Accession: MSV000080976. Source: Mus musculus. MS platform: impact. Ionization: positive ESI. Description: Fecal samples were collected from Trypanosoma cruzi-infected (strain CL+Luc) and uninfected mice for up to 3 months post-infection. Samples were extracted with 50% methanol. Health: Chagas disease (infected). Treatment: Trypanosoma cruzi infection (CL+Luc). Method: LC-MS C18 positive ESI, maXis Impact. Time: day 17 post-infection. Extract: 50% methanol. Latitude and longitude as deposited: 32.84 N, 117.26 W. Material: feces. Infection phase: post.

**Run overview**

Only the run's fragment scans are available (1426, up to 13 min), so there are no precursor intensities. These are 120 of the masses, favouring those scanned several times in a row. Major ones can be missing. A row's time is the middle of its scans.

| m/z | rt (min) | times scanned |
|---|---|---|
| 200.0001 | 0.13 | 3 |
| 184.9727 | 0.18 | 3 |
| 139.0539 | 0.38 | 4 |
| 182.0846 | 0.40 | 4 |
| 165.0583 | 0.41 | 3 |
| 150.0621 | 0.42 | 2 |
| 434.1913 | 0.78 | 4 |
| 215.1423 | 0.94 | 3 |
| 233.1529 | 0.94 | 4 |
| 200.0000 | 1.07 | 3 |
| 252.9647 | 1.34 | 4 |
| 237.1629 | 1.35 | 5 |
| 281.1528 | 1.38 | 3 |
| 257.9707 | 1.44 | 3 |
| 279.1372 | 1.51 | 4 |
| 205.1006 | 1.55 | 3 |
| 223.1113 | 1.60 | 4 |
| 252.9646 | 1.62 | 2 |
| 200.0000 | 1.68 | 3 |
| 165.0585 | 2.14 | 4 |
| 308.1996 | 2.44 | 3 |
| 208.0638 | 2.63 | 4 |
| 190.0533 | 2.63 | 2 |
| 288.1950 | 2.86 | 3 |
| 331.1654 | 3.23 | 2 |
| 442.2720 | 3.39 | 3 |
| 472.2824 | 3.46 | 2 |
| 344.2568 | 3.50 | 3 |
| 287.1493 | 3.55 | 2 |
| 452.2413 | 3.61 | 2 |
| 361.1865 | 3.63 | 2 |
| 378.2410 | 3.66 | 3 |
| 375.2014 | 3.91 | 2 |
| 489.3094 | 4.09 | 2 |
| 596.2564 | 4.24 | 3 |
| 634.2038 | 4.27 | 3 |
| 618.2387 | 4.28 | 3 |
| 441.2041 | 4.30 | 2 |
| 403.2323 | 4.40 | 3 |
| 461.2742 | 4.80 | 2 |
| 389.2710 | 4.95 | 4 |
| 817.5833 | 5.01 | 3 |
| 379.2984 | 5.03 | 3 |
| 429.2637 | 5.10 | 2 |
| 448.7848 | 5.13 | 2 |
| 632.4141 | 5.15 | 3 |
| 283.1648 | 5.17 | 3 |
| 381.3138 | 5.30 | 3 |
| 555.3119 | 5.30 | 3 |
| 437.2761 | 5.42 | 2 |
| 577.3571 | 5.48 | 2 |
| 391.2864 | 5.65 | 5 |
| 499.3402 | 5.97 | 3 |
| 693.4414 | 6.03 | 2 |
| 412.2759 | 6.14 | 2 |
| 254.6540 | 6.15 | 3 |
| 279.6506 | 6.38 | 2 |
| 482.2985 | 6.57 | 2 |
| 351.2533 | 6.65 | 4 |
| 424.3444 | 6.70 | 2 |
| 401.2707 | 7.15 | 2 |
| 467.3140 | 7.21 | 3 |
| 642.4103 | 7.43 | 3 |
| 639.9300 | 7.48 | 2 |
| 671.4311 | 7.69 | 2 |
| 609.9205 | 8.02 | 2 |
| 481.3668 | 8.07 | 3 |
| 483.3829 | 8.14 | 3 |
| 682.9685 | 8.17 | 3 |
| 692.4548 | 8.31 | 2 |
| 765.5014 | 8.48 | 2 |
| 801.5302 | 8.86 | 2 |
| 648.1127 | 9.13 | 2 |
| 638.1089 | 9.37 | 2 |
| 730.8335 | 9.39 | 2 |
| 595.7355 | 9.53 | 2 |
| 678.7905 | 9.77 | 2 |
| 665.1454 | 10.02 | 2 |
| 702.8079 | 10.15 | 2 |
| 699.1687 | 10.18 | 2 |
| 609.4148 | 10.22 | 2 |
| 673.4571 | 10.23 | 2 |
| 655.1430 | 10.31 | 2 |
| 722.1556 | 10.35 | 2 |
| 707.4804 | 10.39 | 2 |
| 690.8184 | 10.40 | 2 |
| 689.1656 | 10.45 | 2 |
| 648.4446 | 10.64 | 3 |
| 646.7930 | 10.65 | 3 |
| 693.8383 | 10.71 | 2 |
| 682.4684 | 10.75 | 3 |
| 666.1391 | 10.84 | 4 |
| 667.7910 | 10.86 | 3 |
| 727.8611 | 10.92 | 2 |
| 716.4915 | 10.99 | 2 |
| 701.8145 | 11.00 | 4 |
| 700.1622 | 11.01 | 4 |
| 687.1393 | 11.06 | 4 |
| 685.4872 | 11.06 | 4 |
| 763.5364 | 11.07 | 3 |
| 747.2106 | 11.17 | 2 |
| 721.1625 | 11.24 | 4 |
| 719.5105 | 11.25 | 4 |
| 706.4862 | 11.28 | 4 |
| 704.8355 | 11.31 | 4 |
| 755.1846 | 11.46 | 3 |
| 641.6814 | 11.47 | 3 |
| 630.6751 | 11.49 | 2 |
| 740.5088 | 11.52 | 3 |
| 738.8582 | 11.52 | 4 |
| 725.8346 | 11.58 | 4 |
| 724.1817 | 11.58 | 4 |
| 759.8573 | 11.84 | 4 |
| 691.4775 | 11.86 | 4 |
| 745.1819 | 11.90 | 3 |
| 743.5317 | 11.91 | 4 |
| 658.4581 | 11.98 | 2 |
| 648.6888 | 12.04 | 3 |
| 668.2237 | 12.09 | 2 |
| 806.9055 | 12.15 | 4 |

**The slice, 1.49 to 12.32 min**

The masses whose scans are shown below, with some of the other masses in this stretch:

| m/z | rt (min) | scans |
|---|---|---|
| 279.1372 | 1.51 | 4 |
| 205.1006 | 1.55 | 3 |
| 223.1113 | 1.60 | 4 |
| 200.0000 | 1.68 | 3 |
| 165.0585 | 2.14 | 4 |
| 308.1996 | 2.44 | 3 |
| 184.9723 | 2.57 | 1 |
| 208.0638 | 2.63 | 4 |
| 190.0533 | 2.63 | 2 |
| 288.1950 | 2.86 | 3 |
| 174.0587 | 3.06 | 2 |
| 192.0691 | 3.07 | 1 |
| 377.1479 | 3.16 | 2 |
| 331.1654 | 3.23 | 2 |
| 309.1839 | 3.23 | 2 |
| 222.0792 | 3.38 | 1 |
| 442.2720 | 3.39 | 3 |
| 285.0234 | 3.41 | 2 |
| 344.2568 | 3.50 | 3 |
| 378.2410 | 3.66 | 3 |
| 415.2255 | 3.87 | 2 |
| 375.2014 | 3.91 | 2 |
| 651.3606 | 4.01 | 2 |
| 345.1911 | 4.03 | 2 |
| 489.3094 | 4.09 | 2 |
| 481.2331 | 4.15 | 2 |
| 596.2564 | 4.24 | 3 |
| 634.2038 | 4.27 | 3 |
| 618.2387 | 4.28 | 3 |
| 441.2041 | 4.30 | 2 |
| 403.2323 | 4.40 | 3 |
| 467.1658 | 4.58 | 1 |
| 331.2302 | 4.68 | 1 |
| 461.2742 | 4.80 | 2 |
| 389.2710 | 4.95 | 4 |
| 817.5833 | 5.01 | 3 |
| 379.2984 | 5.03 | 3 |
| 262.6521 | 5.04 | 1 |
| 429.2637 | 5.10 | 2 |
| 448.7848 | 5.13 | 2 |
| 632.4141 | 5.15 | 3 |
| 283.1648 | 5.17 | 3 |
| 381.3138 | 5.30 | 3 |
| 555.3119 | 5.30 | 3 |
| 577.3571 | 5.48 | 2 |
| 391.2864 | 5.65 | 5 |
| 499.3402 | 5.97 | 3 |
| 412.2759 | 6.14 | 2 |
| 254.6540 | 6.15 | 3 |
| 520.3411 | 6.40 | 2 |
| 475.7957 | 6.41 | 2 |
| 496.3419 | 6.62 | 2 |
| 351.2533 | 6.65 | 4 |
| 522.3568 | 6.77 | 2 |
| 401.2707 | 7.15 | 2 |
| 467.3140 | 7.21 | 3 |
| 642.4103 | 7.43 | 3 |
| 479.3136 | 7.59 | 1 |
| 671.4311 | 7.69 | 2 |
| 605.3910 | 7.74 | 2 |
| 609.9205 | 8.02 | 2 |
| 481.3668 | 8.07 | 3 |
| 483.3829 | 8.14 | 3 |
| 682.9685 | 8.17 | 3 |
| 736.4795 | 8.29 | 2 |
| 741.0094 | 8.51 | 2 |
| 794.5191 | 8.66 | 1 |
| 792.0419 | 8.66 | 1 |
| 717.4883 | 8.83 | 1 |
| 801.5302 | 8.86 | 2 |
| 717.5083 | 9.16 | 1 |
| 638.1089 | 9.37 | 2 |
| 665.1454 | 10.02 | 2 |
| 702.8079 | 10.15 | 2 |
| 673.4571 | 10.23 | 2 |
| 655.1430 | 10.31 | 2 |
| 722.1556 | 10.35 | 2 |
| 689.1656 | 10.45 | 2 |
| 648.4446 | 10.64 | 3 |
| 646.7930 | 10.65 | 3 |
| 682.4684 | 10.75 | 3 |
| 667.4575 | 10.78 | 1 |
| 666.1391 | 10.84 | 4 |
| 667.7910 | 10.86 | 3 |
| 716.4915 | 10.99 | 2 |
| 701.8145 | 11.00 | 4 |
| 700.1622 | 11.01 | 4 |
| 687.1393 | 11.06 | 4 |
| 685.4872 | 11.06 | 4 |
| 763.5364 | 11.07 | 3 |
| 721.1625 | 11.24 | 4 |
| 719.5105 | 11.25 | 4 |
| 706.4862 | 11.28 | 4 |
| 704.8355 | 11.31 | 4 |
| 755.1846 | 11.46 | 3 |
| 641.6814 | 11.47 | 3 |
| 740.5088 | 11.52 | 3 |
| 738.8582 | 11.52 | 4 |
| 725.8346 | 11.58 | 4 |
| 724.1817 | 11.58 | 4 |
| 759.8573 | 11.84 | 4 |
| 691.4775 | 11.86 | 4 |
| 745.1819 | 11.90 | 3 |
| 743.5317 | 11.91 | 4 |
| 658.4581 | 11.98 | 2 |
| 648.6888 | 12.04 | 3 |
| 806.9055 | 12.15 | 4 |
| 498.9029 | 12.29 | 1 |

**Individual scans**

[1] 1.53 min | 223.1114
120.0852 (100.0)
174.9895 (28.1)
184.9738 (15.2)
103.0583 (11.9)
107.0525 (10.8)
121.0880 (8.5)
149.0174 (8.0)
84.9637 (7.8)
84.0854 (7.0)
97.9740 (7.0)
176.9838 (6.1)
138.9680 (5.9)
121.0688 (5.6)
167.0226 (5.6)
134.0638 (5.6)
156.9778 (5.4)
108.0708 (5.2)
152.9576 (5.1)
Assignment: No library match. Tentative formulas, best first: C8H19N2O3S+, score 0.09.

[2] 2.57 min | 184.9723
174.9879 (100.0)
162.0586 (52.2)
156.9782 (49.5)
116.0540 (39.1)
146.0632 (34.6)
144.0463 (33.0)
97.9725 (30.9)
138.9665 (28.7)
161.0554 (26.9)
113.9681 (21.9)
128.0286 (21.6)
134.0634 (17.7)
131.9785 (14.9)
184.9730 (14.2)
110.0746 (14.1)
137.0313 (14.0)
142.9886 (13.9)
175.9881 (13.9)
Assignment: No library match. Formula: undetermined. Mass differences fit CO to 156.9782, CH2O2 to 138.9665.

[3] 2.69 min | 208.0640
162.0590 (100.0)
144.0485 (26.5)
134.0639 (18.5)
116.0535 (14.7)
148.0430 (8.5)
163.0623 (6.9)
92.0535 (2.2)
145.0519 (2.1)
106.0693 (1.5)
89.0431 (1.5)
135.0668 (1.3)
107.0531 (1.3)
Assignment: The ion is C7H14NO4S+. Confidence 0.92. Likely class: Carboxylic acids and derivatives.
Fragment ions:
- 162.0590 C6H12NO2S+ (loss of CH2O2)
- 148.0430 C5H10NO2S+ (loss of C2H4O2)
- 144.0485 C6H10NOS+ (loss of CH2O2 + H2O)
- 134.0639 C5H12NOS+ (loss of C2H2O3)
- 116.0535 C5H10NS+ (loss of C2H4O4)

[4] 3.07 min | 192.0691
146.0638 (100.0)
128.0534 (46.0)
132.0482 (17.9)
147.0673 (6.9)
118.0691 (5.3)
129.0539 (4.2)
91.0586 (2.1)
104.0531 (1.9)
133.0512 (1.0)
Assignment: Tentatively N-acetyl-dl-methionine, CSCCC(NC(C)=O)C(=O)O (C7H13NO3S, [M+H]+). Confidence 0.52.
Ranked candidates for C7H13NO3S [M+H]+:
- N-acetyl-dl-methionine, CSCCC(NC(C)=O)C(=O)O, p=0.52
- CC(=O)CNC(CCS)C(=O)O, p=0.05
- other, p=0.43
Fragment ions:
- 146.0638 C6H12NOS+ (loss of CH2O2)
- 132.0482 C5H10NOS+ (loss of C2H4O2)
- 128.0534 C6H10NS+ (loss of CH2O2 + H2O)
- 118.0691 C5H12NS+ (loss of C2H2O3)

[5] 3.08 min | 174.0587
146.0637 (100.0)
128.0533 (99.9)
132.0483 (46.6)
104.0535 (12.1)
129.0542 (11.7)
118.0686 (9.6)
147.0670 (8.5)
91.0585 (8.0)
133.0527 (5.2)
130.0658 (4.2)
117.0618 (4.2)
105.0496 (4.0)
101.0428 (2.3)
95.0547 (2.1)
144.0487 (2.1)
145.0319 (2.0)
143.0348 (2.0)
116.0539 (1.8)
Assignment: Comes out with scan 4, and together they fit one molecule, C7H13NO3S, as [M+H]+ there and [M+H-H2O]+ here. The ion is then C7H12NO2S+.
Fragment ions:
- 146.0637 C6H12NOS+ (loss of CO)
- 132.0483 C5H10NOS+ (loss of C2H2O)
- 128.0533 C6H10NS+ (loss of CH2O2)
- 118.0686 C5H12NS+ (loss of C2O2)
- 104.0535 C4H10NS+ (loss of C3H2O2)
- 91.0585 C4H11S+ (loss of C3HNO2)

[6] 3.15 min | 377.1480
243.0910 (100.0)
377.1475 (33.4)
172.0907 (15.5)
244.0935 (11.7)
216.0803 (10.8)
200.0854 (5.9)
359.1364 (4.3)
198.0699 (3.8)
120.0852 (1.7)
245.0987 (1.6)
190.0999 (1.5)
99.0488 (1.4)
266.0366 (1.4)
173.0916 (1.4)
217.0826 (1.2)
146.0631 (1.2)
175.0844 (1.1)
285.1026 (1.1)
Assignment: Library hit: Riboflavin; C17H20N4O6; [M+H]+; O=c1nc2n(CC(O)C(O)C(O)CO)c3cc(C)c(C)cc3nc-2c(=O)[nH]1.
Fragment ions:
- 377.1475 C17H21N4O6+ precursor
- 359.1364 C17H19N4O5+ (loss of H2O)
- 172.0907 C12H12O+•

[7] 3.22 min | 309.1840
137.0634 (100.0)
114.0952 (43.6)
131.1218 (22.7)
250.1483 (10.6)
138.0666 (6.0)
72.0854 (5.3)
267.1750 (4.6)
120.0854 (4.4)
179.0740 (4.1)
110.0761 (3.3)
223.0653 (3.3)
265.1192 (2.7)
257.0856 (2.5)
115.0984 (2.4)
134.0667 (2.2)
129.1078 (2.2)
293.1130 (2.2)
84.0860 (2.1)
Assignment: C16H25N2O4+; most likely C16H24N2O4 as [M+H]+. No structure assigned. Some main peaks are unassigned, so the spectrum may be mixed.

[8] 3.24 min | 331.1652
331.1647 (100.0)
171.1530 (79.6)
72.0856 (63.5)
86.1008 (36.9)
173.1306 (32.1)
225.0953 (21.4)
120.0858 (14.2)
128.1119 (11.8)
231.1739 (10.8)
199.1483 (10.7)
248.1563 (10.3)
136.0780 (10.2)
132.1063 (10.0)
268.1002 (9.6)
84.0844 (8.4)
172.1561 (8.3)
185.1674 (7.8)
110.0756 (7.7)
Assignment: Appears at about the same time as scan 7, and together they fit one molecule, C16H24N2O4, as [M+H]+ there and [M+Na]+ here. So this ion is probably C16H24N2NaO4+.

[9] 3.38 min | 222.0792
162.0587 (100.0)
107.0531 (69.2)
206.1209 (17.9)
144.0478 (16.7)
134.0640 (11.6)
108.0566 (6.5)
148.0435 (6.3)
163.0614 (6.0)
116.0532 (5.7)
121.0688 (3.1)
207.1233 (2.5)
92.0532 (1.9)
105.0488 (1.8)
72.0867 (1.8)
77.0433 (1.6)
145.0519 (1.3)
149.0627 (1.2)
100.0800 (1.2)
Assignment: C8H16NO4S+; most likely C8H15NO4S as [M+H]+. No structure assigned. Confidence 0.80.
Fragment ions:
- 162.0587 C6H12NO2S+ (loss of C2H4O2)
- 148.0435 C5H10NO2S+ (loss of C3H6O2)
- 134.0640 C5H12NOS+ (loss of C3H4O3)
- 116.0532 C5H10NS+ (loss of C3H6O4)
- 107.0531 C4H11OS+ (loss of C4H5NO3)

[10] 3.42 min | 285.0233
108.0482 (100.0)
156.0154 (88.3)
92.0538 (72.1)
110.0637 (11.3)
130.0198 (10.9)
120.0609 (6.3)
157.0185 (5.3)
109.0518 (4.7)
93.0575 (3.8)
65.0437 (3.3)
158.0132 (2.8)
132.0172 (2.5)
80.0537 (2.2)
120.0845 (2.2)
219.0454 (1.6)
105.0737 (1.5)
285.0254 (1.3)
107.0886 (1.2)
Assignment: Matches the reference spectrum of Sulfachloropyridazine. Formula C10H9ClN4O2S, ion [M+H]+, structure Nc1ccc(S(=O)(=O)Nc2ccc(Cl)nn2)cc1.

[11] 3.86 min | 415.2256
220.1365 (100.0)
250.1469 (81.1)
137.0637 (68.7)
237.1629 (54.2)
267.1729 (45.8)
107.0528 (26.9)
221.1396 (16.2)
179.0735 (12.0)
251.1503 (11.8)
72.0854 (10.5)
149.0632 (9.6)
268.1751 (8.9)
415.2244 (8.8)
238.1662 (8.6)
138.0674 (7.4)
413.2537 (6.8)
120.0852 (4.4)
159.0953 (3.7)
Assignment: C23H31N2O5+; most likely C23H30N2O5 as [M+H]+. No structure assigned. Confidence 0.98. Likely class: Phenols.
Ranked candidates for C23H30N2O5 [M+H]+:
- COc1cc(CCC(=O)NCCCCNC(=O)CCc2ccc(O)cc2)ccc1O (in silico), p=0.20
- other, p=0.80
Fragment ions:
- 415.2244 C23H31N2O5+ precursor
- 267.1729 C14H23N2O3+ (loss of C9H8O2)
- 250.1469 C14H20NO3+ (loss of C9H11NO2)
- 237.1629 C13H21N2O2+ (loss of C10H10O3)
- 220.1365 C13H18NO2+ (loss of C10H13NO3)
- 179.0735 C13H9N+•

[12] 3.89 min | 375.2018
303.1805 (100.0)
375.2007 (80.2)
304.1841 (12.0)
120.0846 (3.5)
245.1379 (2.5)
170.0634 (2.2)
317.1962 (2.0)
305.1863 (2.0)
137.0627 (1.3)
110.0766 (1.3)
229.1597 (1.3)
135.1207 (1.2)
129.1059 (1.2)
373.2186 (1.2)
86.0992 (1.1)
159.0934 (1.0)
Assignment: C16H32NaO8+; most likely C16H32O8 as [M+Na]+. No structure assigned. Confidence 0.95.
Ranked candidates for C16H32O8 [M+Na]+:
- CCCOCCOCCOCCOCCOCCOCCC(=O)O, p=0.10
- CC(C)OCCOCCOCCOCCOCCOCCC(=O)O, p=0.08
- other, p=0.82
Fragment ions:
- 375.2007 C16H32NaO8+ precursor
- 303.1805 C13H28NaO6+ (loss of C3H4O2)

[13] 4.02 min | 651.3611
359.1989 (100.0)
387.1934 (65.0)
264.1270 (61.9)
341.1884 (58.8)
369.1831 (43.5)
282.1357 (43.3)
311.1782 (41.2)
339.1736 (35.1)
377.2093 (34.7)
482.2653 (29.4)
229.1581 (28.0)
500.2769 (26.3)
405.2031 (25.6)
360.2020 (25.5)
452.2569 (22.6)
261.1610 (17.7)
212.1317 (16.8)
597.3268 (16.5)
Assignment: C32H51N4O10+; most likely C32H50N4O10 as [M+H]+. No structure assigned. Confidence 0.94.
Ranked candidates for C32H50N4O10 [M+H]+:
- CC(C)CC(NC(=O)C(Cc1ccccc1)NCC(=O)C(O)C(O)C(O)CO)C(=O)NC(CC(C)C)C(=O)N1CCCC1C(=O)O (in silico), p=0.18
- other, p=0.82
Fragment ions:
- 597.3268 C29H47N3O10+•
- 377.2093 C20H29N2O5+
- 369.1831 C21H25N2O4+
- 359.1989 C20H27N2O4+
- 341.1884 C20H25N2O3+
- 339.1736 C20H23N2O3+
- 311.1782 C19H23N2O2+
- 282.1357 C14H20NO5+
- 264.1270 C14H18NO4+
- 261.1610 C15H21N2O2+
- 229.1581 C11H21N2O3+
- 212.1317 C14H16N2+•

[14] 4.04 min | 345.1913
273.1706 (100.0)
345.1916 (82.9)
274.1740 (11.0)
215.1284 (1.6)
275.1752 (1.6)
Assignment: C15H30NaO7+; most likely C15H30O7 as [M+Na]+. No structure assigned. Confidence 0.98.
Ranked candidates for C15H30O7 [M+Na]+:
- CC(O)COC(C)COC(C)COC(C)COCCC(=O)O, p=0.22
- CC(O)COC(C)COC(C)COC(C)COC(C)C(=O)O (in silico), p=0.12
- CCCCOCCOCCOCCOCCOCCC(=O)O, p=0.07
- other, p=0.59

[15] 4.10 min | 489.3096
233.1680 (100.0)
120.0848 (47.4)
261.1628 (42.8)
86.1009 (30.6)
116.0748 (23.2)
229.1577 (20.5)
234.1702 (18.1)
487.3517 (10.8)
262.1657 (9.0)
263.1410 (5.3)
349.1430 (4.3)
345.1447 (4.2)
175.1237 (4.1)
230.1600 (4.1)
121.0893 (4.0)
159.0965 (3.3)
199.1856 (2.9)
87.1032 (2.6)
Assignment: C26H41N4O5+; most likely C26H40N4O5 as [M+H]+. No structure assigned. Confidence 0.98.
Fragment ions:
- 263.1410 C14H19N2O3+
- 261.1628 C15H21N2O2+
- 233.1680 C14H21N2O+
- 229.1577 C11H21N2O3+
- 175.1237 C11H15N2+

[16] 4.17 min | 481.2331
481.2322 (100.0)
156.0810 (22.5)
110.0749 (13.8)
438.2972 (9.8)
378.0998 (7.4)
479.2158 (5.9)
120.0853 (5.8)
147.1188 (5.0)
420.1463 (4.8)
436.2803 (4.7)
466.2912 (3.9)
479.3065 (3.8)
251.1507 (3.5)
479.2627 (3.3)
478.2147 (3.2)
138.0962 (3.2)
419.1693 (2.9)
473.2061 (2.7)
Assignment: The ion is C25H34N2NaO6+. This ion alone may not settle the call.

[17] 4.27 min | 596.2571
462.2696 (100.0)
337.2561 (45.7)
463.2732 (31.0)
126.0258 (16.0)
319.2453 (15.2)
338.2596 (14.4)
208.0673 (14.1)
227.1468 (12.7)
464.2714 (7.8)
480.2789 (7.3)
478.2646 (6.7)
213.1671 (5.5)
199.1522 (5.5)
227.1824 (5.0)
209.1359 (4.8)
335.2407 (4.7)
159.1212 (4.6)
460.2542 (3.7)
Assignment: The ion is C26H46NO10S2+. Confidence 0.97.
Fragment ions:
- 337.2561 C24H33O+
- 335.2407 C24H31O+
- 319.2453 C24H31+
- 227.1824 C17H23+
- 213.1671 C16H21+
- 199.1522 C12H23S+
- 159.1212 C9H19S+

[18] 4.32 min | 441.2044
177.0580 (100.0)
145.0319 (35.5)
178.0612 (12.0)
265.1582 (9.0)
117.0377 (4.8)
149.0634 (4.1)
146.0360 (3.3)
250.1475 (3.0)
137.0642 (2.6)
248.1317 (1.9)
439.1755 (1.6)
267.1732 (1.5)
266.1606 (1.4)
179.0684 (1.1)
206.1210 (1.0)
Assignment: [M+H]+ of C24H28N2O6: Diferuloyl putrescine, COc1cc(C=CC(=O)NCCCCNC(=O)C=Cc2ccc(O)c(OC)c2)ccc1O. Confidence 0.93.
Ranked candidates for C24H28N2O6 [M+H]+:
- Diferuloyl putrescine, COc1cc(C=CC(=O)NCCCCNC(=O)C=Cc2ccc(O)c(OC)c2)ccc1O, p=0.93
- other, p=0.07
Fragment ions:
- 265.1582 C14H21N2O3+ (*NCCCCNC(=O)C=Cc1ccc(O)c(OC)c1)
- 177.0580 C13H7N+•

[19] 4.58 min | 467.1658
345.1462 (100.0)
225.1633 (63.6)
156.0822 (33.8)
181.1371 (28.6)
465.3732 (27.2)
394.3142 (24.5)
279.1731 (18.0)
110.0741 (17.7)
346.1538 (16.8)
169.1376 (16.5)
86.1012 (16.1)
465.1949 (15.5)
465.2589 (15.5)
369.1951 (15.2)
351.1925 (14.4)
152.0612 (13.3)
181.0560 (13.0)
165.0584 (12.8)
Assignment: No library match. Formula: undetermined.

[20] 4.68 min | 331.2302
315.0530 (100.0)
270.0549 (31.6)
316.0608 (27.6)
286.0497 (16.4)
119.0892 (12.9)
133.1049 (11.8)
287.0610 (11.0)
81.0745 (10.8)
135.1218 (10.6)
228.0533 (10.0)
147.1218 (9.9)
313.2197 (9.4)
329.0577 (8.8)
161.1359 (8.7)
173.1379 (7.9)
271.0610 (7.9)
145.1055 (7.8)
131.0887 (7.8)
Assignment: Best ion formula, uncertain: C21H31O3+. This scan alone may not settle the call. Some main peaks are unassigned, so the spectrum may be mixed.

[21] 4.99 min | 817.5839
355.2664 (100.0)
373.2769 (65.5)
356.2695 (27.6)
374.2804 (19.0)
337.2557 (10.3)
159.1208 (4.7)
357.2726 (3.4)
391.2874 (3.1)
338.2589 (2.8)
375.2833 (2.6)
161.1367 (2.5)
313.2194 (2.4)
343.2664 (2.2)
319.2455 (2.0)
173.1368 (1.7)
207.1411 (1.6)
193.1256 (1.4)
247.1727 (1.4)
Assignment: Best ion formula, uncertain: C48H81O10+. Confidence 0.72.
Fragment ions:
- 373.2769 C24H37O3+
- 355.2664 C24H35O2+
- 337.2557 C24H33O+

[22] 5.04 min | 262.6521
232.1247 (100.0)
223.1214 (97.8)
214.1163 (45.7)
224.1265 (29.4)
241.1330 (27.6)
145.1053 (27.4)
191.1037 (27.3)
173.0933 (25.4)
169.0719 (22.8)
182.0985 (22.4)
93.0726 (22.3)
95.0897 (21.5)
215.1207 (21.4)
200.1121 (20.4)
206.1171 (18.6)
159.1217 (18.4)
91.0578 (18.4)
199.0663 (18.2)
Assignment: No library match. Formula: undetermined.

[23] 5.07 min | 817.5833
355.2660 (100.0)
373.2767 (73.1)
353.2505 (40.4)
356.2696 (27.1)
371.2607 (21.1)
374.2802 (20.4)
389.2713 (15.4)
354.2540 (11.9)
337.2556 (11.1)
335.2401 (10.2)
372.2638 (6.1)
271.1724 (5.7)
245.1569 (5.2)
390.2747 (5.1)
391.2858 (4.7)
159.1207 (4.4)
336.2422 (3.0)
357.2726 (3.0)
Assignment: The ion is C48H81O10+. Confidence 1.00.
Fragment ions:
- 391.2858 C24H39O4+
- 389.2713 C24H37O4+
- 373.2767 C24H37O3+
- 371.2607 C24H35O3+
- 355.2660 C24H35O2+
- 353.2505 C24H33O2+
- 337.2556 C24H33O+
- 335.2401 C24H31O+
- 271.1724 C18H23O2+
- 245.1569 C16H21O2+

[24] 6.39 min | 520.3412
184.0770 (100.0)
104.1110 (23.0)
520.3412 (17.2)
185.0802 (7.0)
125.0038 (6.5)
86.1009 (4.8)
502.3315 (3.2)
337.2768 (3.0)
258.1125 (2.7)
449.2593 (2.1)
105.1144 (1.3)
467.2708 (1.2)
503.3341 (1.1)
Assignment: [M+H]+ of LPC 18:2, C26H50NO7P; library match, given at the level the spectrum supports. The chain is known only by its carbons and double bonds.
Fragment ions:
- 520.3412 C26H51NO7P+ precursor
- 502.3315 C26H49NO6P+ (loss of H2O)
- 184.0770 C12H10NO+

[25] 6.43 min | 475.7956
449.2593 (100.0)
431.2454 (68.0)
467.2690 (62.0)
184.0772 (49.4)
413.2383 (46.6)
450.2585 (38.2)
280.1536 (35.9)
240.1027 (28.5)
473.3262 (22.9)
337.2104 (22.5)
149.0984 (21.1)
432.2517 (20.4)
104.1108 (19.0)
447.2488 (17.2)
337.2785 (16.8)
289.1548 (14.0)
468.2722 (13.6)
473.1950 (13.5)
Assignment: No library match. Formula: undetermined.

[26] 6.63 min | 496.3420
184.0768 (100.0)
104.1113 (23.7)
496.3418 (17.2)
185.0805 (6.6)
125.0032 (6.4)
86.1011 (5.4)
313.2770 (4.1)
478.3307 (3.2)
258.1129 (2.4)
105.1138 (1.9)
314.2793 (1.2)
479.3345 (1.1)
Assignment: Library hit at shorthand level: LPC 16:0 | C24H51NO7P | [M]+.
Fragment ions:
- 496.3418 C24H51NO7P+ precursor
- 478.3307 C24H49NO6P+ (loss of H2O)
- 313.2770 C19H37O3+ (loss of C5H14NO4P)
- 258.1129 C8H21NO6P+
- 184.0768 C12H10NO+

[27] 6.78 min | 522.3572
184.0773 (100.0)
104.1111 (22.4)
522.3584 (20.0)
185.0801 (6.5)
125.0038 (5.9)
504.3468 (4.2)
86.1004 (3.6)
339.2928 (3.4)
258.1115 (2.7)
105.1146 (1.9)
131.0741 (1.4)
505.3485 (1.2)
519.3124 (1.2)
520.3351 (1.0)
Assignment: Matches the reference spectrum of LPC 18:1: C26H52NO7P, ion [M+H]+.
Fragment ions:
- 522.3584 C26H53NO7P+ precursor
- 504.3468 C26H51NO6P+ (loss of H2O)
- 258.1115 C8H21NO6P+
- 184.0773 C12H10NO+

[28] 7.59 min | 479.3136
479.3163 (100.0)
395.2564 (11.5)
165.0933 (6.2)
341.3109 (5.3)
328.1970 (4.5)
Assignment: Best ion formula, uncertain: C29H44NaO4+. This scan alone may not settle the call.

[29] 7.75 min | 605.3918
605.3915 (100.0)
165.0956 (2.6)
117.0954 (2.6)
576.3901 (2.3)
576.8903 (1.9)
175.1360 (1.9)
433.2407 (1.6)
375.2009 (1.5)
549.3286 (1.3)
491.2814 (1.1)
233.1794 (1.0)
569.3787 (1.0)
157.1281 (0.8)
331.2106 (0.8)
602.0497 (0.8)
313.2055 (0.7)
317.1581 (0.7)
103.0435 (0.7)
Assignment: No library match. Formula: undetermined. Mass differences fit C4H8 to 549.3286.

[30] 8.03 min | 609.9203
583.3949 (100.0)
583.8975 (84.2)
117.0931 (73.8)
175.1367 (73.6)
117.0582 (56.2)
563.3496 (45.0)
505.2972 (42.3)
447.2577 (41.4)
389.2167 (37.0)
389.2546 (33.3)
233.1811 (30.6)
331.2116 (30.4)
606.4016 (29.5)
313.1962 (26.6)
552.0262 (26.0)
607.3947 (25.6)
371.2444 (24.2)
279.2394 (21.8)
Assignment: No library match. Formula: undetermined.

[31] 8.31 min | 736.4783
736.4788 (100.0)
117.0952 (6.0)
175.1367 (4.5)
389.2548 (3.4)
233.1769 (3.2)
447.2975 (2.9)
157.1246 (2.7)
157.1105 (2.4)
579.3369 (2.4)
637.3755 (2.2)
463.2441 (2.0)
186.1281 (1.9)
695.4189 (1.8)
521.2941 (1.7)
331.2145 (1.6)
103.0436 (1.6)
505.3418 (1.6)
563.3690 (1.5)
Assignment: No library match. Formula: undetermined.

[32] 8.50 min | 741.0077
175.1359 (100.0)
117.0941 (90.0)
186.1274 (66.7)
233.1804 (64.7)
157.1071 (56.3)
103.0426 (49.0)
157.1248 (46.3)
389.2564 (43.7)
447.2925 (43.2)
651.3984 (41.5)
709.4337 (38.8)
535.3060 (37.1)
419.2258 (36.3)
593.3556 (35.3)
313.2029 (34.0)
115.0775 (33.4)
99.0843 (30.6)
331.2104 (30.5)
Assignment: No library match. Formula: undetermined.

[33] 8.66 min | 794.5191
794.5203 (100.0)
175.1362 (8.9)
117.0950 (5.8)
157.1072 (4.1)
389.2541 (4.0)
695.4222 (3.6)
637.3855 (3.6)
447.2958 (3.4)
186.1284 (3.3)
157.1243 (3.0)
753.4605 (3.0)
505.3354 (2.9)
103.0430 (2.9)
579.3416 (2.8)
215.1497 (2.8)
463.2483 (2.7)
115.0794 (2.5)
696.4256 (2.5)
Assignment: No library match. Formula: undetermined.

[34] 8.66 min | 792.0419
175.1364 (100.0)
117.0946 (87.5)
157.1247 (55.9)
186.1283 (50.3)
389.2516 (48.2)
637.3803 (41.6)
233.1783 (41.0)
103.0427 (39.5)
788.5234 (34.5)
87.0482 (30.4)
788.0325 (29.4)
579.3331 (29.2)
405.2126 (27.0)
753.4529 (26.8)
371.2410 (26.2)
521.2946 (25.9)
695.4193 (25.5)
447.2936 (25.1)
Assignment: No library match. Formula: undetermined.

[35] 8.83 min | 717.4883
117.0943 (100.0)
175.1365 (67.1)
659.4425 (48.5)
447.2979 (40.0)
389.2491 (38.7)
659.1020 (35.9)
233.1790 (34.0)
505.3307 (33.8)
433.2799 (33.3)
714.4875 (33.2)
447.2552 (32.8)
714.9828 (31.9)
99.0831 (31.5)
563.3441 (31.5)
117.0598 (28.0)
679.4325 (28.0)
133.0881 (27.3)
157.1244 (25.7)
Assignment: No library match. Formula: undetermined.

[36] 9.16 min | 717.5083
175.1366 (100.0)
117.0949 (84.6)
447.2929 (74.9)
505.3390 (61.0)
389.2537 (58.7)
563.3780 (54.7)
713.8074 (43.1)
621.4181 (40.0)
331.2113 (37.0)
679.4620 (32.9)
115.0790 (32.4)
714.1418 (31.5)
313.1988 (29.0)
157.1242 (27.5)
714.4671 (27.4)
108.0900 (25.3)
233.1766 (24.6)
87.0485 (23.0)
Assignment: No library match. Formula: undetermined.

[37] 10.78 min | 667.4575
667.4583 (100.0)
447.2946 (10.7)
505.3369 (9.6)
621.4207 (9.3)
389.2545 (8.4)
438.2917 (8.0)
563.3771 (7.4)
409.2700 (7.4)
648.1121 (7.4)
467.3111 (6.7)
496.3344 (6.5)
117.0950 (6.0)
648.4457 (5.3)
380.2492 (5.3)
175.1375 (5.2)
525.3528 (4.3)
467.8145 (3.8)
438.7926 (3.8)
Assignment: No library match. Formula: undetermined. Mass differences fit C2H6O to 621.4207.

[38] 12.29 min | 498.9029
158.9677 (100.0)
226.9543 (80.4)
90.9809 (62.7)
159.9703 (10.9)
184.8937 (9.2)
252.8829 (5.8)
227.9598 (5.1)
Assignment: Reads as salt cluster ion. Confidence 0.96.

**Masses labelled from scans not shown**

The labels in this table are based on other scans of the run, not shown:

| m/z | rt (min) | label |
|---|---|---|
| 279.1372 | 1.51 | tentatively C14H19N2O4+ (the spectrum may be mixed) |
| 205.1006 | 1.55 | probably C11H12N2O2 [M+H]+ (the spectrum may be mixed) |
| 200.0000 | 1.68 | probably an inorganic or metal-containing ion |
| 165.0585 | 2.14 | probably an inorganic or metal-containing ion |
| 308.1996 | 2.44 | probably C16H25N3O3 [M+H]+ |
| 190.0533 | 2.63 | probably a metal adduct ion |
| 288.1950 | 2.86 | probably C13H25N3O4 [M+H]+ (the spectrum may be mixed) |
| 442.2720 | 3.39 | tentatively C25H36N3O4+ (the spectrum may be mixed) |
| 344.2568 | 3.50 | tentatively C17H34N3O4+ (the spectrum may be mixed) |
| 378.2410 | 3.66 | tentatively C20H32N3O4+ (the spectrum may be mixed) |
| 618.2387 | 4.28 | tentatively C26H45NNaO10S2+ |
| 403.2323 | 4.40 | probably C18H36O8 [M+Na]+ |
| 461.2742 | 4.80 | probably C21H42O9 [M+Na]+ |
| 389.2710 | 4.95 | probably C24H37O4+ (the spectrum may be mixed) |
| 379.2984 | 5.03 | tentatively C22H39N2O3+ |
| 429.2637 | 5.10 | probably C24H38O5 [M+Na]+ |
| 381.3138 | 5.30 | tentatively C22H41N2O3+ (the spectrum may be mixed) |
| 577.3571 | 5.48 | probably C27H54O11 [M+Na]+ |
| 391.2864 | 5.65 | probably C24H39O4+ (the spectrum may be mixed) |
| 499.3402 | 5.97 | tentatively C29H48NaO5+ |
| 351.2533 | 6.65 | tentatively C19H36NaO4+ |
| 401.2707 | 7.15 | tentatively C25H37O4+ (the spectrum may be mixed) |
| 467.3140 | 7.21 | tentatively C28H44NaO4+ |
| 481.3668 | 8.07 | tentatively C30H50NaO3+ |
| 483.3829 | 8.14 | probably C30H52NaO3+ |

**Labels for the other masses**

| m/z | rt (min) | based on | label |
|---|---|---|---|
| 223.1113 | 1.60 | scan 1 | unlabelled |
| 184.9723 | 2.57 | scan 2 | unlabelled |
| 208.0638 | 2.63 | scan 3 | C7H14NO4S+ |
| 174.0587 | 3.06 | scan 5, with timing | probably [M+H-H2O]+ of the molecule that gives 192.0691 (tentatively N-acetyl-dl-methionine) |
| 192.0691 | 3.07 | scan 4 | tentatively N-acetyl-dl-methionine, C7H13NO3S [M+H]+ |
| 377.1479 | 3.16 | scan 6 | putatively Riboflavin, C17H20N4O6 [M+H]+ |
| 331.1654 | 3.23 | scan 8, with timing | probably [M+Na]+ of the molecule that gives 309.1839 (C16H24N2O4) |
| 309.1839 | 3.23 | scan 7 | probably C16H24N2O4 [M+H]+ (the spectrum may be mixed) |
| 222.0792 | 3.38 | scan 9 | probably C8H15NO4S [M+H]+ |
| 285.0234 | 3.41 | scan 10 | putatively Sulfachloropyridazine, C10H9ClN4O2S [M+H]+, often an added standard |
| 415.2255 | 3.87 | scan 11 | probably C23H30N2O5 [M+H]+ |
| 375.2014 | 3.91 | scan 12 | probably C16H32O8 [M+Na]+ |
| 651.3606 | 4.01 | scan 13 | probably C32H50N4O10 [M+H]+ |
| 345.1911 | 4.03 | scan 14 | probably C15H30O7 [M+Na]+ |
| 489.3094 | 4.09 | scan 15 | probably C26H40N4O5 [M+H]+ |
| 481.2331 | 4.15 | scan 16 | probably C25H34N2NaO6+ |
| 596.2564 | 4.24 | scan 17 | C26H46NO10S2+ |
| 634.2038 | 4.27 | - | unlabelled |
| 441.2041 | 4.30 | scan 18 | Diferuloyl putrescine, C24H28N2O6 [M+H]+ |
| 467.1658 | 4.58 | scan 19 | unlabelled |
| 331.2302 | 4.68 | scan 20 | tentatively C21H31O3+ (the spectrum may be mixed) |
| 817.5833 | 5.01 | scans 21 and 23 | tentatively C48H81O10+ |
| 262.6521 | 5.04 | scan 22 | unlabelled |
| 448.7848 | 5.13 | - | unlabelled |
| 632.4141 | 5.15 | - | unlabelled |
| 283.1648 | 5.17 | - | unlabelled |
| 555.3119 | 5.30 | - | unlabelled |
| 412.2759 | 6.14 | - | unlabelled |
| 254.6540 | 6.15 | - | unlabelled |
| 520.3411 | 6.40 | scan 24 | putatively LPC 18:2, C26H50NO7P [M+H]+ |
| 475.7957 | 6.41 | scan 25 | unlabelled |
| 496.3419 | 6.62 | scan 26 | putatively LPC 16:0, C24H51NO7P [M]+ |
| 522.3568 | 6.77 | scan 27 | putatively LPC 18:1, C26H52NO7P [M+H]+ |
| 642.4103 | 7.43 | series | probably an ethoxylated polymer, in a series 44.026 Da apart in neutral mass |
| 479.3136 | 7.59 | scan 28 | tentatively C29H44NaO4+ |
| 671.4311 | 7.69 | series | probably an ethoxylated polymer, in a series 44.026 Da apart in neutral mass |
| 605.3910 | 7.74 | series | probably an ethoxylated polymer, in a series 44.026 Da apart in neutral mass |
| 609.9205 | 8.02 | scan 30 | unlabelled |
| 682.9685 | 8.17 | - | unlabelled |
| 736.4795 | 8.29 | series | probably an ethoxylated polymer, in a series 44.026 Da apart in neutral mass |
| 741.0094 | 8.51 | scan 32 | unlabelled |
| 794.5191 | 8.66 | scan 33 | unlabelled |
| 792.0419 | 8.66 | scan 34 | unlabelled |
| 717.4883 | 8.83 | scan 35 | unlabelled |
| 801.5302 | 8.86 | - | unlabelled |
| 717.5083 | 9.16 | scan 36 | unlabelled |
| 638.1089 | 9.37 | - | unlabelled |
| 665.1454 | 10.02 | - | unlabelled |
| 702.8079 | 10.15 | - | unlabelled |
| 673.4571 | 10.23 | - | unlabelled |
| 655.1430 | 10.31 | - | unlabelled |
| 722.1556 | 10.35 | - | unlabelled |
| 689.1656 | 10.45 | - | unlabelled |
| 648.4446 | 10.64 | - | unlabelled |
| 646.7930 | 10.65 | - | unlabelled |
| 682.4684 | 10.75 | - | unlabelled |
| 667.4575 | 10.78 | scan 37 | unlabelled |
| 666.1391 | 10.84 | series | probably an ethoxylated polymer, in a series 44.026 Da apart in neutral mass |
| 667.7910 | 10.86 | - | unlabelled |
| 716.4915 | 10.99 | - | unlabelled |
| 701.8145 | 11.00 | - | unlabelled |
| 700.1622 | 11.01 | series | probably an ethoxylated polymer, in a series 44.026 Da apart in neutral mass |
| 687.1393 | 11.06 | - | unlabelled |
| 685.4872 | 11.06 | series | probably an ethoxylated polymer, in a series 44.026 Da apart in neutral mass |
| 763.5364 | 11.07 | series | probably an ethoxylated polymer, in a series 44.026 Da apart in neutral mass |
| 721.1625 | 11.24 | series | probably an ethoxylated polymer, in a series 44.026 Da apart in neutral mass |
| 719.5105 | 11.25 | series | probably an ethoxylated polymer, in a series 44.026 Da apart in neutral mass |
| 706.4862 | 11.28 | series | probably an ethoxylated polymer, in a series 44.026 Da apart in neutral mass |
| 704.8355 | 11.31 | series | probably an ethoxylated polymer, in a series 44.026 Da apart in neutral mass |
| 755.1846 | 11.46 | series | probably an ethoxylated polymer, in a series 44.026 Da apart in neutral mass |
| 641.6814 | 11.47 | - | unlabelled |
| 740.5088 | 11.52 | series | probably an ethoxylated polymer, in a series 44.026 Da apart in neutral mass |
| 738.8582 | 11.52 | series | probably an ethoxylated polymer, in a series 44.026 Da apart in neutral mass |
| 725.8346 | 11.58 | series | probably an ethoxylated polymer, in a series 44.026 Da apart in neutral mass |
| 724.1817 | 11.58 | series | probably an ethoxylated polymer, in a series 44.026 Da apart in neutral mass |
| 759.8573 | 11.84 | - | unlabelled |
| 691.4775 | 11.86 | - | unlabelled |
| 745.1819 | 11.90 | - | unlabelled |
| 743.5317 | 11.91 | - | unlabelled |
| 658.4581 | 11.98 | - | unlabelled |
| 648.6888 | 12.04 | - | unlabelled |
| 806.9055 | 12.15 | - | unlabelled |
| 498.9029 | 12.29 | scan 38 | probably a salt cluster ion |

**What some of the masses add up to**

- At 3.07 min, 2 masses probably come from one molecule, tentatively N-acetyl-dl-methionine (C7H13NO3S): 192.0691 [M+H]+ and 174.0587 [M+H-H2O]+.
- At 3.23 min, 2 masses probably come from one molecule, C16H24N2O4: 309.1839 [M+H]+ and 331.1654 [M+Na]+.